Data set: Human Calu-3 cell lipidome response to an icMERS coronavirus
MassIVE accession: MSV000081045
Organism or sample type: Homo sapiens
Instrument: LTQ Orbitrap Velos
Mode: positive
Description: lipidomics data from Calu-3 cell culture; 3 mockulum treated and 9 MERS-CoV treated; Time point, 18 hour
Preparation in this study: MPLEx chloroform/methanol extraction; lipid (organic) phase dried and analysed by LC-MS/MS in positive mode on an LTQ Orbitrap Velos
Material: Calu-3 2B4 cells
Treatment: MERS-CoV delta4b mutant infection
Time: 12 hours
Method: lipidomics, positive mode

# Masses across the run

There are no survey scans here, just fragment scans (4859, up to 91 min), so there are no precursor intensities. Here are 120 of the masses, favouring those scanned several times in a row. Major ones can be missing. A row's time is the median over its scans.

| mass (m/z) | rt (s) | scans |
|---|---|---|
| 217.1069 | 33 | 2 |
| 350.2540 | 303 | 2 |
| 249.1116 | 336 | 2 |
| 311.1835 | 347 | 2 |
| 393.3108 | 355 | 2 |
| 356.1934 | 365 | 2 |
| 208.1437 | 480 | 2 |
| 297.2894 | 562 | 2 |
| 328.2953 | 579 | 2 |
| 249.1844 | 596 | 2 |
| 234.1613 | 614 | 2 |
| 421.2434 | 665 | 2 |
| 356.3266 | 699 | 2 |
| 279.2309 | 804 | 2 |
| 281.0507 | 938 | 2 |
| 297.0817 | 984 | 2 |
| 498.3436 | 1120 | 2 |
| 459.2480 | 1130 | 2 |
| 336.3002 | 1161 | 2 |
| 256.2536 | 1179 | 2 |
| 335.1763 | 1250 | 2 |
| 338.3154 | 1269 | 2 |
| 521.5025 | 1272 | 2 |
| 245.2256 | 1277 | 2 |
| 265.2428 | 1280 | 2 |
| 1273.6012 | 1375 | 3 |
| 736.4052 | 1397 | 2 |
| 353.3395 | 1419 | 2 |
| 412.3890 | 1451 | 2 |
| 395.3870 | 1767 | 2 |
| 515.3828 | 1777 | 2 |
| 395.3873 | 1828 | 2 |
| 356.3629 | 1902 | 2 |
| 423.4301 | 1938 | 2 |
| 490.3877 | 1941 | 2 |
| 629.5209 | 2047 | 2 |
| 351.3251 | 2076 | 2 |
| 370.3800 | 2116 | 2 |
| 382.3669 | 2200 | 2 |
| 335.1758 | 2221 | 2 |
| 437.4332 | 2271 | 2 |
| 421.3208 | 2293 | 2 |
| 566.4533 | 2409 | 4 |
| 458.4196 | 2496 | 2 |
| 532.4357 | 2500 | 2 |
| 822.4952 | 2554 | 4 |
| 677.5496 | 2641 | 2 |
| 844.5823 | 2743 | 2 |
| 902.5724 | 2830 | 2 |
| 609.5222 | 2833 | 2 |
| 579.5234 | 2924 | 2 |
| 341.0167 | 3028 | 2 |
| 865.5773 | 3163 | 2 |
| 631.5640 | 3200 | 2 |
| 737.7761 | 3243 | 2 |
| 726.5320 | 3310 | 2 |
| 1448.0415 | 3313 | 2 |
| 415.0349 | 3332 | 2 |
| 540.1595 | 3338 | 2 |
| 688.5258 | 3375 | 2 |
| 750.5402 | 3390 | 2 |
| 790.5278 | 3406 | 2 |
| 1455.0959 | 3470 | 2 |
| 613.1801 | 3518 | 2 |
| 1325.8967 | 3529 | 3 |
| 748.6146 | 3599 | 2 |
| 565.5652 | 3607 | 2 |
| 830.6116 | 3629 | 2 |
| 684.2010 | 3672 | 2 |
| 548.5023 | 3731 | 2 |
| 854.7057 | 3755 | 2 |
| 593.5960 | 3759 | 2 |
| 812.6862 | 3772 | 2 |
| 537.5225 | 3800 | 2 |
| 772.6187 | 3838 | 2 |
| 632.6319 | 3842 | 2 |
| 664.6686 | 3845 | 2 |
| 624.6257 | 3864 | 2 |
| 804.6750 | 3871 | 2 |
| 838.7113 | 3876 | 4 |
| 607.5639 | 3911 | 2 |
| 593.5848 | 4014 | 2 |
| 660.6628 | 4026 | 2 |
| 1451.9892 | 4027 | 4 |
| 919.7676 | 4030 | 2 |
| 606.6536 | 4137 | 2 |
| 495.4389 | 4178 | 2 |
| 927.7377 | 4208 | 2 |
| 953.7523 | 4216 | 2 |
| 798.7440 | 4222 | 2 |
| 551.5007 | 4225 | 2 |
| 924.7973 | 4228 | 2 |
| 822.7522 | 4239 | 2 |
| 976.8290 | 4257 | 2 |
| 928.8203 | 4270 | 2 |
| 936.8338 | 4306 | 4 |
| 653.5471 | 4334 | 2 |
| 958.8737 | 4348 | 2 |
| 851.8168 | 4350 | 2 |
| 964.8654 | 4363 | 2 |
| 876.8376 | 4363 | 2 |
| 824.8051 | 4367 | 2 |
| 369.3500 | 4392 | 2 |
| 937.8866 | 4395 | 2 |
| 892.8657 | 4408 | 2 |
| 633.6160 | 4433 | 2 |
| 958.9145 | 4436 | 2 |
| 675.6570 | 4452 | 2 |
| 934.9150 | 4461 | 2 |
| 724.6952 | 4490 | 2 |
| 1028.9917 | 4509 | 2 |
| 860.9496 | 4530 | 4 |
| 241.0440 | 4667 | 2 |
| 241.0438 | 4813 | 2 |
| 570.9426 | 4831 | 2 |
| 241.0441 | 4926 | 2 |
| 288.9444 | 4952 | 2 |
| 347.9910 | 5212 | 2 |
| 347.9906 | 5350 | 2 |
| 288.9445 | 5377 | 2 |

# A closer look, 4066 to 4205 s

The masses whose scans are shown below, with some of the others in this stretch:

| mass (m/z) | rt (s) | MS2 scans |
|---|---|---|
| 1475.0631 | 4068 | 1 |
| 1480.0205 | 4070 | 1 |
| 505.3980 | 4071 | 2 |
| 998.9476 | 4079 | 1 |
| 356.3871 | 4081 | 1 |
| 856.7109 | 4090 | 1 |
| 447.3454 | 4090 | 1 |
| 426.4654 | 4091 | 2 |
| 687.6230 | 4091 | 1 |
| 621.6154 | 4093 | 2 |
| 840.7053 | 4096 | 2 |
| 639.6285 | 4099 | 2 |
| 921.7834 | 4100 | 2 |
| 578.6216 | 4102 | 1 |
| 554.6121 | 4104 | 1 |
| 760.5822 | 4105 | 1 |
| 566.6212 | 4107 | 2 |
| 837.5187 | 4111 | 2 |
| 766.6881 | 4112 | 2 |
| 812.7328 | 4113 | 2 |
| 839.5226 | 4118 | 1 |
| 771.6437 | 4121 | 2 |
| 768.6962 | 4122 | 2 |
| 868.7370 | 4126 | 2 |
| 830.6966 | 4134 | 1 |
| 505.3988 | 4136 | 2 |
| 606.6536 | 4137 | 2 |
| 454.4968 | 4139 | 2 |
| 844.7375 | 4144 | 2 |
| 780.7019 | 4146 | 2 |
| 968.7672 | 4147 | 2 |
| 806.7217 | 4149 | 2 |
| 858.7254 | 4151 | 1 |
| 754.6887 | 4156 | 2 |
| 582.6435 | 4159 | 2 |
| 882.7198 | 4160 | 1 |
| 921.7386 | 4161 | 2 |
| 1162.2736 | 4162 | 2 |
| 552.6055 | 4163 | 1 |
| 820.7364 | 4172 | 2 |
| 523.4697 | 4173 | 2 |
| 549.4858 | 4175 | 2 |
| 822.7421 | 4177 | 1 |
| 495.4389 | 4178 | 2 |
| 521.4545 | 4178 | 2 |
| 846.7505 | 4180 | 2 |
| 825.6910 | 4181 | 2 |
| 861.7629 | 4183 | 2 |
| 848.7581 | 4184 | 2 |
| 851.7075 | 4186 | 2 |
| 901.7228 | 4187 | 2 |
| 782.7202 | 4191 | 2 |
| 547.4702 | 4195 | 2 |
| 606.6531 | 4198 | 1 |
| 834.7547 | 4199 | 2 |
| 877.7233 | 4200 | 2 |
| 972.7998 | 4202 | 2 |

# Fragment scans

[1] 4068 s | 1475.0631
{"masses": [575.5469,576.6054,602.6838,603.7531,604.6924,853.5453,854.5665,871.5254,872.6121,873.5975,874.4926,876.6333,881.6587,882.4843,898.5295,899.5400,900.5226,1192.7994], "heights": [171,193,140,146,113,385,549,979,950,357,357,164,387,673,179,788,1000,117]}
Best ion formula, uncertain: C81H154NO17P2+. This scan alone may not settle the call. Much of the strong signal is not assigned to this ion.

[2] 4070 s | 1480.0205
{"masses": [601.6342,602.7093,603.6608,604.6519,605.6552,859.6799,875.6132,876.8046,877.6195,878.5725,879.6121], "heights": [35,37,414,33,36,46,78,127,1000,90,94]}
Best ion formula, uncertain: C81H150NaO17P2+. This scan alone may not settle the call. Much of the strong signal is not assigned to this ion.

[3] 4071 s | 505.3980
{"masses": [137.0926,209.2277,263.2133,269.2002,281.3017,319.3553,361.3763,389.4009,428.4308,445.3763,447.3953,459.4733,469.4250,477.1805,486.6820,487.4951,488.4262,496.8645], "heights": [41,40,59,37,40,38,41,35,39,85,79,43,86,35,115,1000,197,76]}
Best ion formula, uncertain: C30H53N2O4+. This scan alone may not settle the call.

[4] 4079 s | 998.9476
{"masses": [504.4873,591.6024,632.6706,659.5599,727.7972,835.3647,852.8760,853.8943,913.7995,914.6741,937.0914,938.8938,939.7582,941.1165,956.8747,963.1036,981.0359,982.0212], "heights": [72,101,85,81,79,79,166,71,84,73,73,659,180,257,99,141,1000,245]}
Best ion formula, uncertain: C65H124NO5+. This scan alone may not settle the call.

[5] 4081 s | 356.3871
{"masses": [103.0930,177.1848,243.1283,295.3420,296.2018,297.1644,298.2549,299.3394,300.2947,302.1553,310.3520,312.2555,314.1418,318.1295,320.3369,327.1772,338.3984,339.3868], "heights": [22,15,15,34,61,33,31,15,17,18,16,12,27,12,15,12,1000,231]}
Best ion formula, uncertain: C23H50NO+. This scan alone may not settle the call. Much of the strong signal is not assigned to this ion.

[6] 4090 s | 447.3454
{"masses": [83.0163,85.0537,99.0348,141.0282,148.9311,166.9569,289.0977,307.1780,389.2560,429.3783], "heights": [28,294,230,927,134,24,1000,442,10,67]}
Best ion formula, uncertain: C28H47O4+. This scan alone may not settle the call. Much of the strong signal is not assigned to this ion.

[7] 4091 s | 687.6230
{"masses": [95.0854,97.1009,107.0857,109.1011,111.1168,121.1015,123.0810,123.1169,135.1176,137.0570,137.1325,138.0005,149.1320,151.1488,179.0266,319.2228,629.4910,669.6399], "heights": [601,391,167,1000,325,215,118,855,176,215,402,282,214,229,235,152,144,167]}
Best ion formula, uncertain: C43H84NaO4+. Another ion of the same compound would help confirm this. (p = 0.77).
Peak formulas, by exact mass: 95.0854 C7H11+; 97.1009 C7H13+; 107.0857 C8H11+; 109.1011 C8H13+; 111.1168 C8H15+; 121.1015 C9H13+; 123.0810 C8H11O+; 123.1169 C9H15+; 135.1176 C10H15+; 137.0570 C6H10NaO2+; 137.1325 C10H17+; 149.1320 C11H17+; 151.1488 C11H19+

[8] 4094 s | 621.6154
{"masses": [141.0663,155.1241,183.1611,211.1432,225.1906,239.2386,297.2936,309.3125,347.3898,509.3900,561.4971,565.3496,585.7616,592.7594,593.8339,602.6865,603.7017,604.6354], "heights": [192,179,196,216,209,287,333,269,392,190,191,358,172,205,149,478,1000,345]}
Small ions: 141.0663 C6H9N2O2+.

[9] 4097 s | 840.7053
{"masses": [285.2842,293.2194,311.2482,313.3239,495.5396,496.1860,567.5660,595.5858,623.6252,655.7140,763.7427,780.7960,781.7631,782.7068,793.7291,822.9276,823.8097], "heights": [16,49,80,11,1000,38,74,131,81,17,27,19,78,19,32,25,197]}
Best ion formula, uncertain: C53H94NO6+. (p = 0.54)

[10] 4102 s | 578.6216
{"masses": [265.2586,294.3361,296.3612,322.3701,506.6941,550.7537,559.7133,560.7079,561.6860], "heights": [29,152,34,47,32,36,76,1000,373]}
Reads as inorganic or metal-containing ion. (p = 0.80)

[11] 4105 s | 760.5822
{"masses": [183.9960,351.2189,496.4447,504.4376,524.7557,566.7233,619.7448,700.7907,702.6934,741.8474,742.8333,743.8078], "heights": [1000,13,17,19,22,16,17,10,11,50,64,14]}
Composition C42H83NO8P+; not identified further. This scan alone may not settle the call.

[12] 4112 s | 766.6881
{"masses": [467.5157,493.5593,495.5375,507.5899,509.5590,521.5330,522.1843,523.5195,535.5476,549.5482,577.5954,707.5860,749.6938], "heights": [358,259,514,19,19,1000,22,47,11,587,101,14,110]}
Composition C47H92NO6+; not identified further. This scan alone may not settle the call.

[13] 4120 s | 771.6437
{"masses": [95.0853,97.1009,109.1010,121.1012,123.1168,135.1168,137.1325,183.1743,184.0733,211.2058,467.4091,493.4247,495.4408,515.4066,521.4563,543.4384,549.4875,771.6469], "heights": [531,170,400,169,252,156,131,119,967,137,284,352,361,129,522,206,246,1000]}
Small ions: 137.1325 C10H17+, 135.1168 C10H15+, 123.1168 C9H15+, 121.1012 C9H13+, 109.1010 C8H13+, 97.1009 C7H13+, 95.0853 C7H11+.

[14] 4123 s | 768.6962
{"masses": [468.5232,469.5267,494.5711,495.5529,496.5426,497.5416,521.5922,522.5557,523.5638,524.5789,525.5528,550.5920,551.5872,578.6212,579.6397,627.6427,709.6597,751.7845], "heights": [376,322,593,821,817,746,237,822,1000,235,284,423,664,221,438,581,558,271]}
Best ion formula, uncertain: C47H92NO6+. What was isolated is the M+2 isotope of that ion.

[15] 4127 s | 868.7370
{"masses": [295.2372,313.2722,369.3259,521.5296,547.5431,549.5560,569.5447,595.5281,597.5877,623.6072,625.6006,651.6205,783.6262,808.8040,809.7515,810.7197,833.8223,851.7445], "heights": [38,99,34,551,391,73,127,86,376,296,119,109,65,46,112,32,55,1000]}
Best ion formula, uncertain: C55H98NO6+.

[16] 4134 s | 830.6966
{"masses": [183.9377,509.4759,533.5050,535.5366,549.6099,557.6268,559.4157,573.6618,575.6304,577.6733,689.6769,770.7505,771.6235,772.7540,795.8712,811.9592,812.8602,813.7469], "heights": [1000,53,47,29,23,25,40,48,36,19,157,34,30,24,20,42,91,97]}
Best ion formula, uncertain: C48H97NO7P+. This scan alone may not settle the call. Much of the strong signal is not assigned to this ion.

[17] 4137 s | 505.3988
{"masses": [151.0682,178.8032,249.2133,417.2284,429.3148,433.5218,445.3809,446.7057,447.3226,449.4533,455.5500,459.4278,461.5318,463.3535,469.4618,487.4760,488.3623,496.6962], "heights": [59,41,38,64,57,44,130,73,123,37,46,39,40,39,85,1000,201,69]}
Best ion formula, uncertain: C30H53N2O4+. This scan alone may not settle the call.

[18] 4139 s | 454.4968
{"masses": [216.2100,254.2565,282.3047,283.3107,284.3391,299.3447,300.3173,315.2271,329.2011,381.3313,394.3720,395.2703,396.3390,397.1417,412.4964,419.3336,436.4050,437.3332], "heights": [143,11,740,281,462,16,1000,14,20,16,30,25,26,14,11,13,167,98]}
Composition C30H64NO+; not identified further. This scan alone may not settle the call. Much of the strong signal is not assigned to this ion.

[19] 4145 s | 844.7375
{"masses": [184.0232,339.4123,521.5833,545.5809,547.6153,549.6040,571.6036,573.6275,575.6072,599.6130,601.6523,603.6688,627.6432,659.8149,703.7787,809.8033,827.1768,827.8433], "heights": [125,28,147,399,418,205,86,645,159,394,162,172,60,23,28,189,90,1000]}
Best ion formula, uncertain: C53H98NO6+.

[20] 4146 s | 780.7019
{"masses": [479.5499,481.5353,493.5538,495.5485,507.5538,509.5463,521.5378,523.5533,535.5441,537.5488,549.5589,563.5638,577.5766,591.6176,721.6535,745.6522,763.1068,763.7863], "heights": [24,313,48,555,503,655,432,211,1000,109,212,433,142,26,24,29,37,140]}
Composition C48H94NO6+; not identified further. This scan alone may not settle the call. (p = 0.96).
Peak formulas, by exact mass: 481.5353 C33H69O+; 495.5485 C34H71O+; 535.5441 C36H71O2+; 549.5589 C37H73O2+

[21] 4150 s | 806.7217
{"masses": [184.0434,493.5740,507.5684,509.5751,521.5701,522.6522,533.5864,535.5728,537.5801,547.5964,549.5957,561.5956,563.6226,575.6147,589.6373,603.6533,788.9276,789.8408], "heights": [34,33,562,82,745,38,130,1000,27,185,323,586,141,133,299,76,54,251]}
Composition C50H96NO6+; not identified further. This scan alone may not settle the call.

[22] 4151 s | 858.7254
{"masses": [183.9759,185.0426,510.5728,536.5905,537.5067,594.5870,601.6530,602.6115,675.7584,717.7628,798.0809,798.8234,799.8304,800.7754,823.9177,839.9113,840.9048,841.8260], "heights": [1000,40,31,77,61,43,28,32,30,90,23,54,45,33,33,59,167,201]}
Best ion formula, uncertain: C50H101NO7P+. Another ion of the same compound would help confirm this. (p = 0.63)

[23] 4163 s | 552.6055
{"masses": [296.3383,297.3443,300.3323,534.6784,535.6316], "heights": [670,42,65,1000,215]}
Best ion formula, uncertain: C37H78NO+. This scan alone may not settle the call.

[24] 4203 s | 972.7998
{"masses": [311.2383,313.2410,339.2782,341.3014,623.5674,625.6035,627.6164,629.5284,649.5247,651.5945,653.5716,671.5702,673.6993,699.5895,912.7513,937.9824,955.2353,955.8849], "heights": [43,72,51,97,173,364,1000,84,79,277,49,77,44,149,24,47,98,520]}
Best ion formula, uncertain: C63H106NO6+. (p = 0.90).
Peak formulas, by exact mass: 311.2383 C22H31O+; 629.5284 C44H69O2+; 651.5945 C41H79O5+; 653.5716 C40H77O6+; 699.5895 C45H79O5+

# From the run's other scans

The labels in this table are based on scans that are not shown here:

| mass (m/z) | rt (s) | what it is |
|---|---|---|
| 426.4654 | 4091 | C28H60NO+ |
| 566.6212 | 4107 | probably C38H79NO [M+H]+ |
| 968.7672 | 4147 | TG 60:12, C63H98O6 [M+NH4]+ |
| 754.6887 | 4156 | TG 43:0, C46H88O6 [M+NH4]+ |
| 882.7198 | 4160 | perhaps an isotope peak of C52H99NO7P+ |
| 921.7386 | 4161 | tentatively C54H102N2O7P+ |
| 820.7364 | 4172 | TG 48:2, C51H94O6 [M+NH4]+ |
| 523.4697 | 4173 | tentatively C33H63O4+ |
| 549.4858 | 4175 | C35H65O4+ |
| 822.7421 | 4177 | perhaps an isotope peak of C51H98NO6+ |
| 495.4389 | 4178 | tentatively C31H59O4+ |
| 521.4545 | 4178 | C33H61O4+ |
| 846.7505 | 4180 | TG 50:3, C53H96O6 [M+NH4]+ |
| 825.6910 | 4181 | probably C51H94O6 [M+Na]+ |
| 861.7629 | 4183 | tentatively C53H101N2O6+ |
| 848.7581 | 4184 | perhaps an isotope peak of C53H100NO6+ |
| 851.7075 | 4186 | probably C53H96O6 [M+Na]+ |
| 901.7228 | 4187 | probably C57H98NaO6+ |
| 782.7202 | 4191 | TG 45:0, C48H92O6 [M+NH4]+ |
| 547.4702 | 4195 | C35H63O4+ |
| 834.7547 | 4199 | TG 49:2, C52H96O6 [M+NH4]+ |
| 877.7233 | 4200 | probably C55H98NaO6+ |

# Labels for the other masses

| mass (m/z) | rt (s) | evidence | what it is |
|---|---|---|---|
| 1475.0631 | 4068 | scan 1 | tentatively C81H154NO17P2+ (the spectrum may be mixed) |
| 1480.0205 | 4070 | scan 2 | tentatively C81H150NaO17P2+ (the spectrum may be mixed) |
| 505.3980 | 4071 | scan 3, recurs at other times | tentatively C30H53N2O4+ (perhaps background, or a peak's tail) |
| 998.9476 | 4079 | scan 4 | tentatively C65H124NO5+ |
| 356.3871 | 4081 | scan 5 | tentatively C23H50NO+ (the spectrum may be mixed) |
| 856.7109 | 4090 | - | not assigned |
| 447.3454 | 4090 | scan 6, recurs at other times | tentatively C28H47O4+ (the spectrum may be mixed) (perhaps background, or a peak's tail) |
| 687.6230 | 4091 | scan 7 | tentatively C43H84NaO4+ |
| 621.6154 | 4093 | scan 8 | not assigned |
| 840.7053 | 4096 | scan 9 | tentatively C53H94NO6+ |
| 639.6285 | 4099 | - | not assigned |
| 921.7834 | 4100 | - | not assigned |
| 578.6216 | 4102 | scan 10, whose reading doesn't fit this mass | not assigned |
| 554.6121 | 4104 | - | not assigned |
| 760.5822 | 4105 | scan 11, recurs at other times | probably C42H83NO8P+ (perhaps background, or a peak's tail) |
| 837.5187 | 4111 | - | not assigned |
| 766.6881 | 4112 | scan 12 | probably C47H92NO6+ |
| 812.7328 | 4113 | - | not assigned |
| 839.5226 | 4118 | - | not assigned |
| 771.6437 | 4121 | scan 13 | not assigned |
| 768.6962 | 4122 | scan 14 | perhaps an isotope peak of C47H92NO6+ |
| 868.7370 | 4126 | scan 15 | tentatively C55H98NO6+ |
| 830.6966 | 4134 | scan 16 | tentatively C48H97NO7P+ (the spectrum may be mixed) |
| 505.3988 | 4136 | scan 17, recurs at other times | tentatively C30H53N2O4+ (perhaps background, or a peak's tail) |
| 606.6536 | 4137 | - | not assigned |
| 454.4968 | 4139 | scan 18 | probably C30H64NO+ (the spectrum may be mixed) |
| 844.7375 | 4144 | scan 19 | tentatively C53H98NO6+ |
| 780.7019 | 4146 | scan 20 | probably C48H94NO6+ |
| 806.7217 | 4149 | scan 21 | probably C50H96NO6+ |
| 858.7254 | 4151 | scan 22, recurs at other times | tentatively C50H101NO7P+ (perhaps background, or a peak's tail) |
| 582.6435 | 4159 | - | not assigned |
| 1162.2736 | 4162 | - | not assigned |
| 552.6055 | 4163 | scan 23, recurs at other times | tentatively C37H78NO+ (perhaps background, or a peak's tail) |
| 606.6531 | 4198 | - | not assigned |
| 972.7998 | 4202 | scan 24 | tentatively C63H106NO6+ |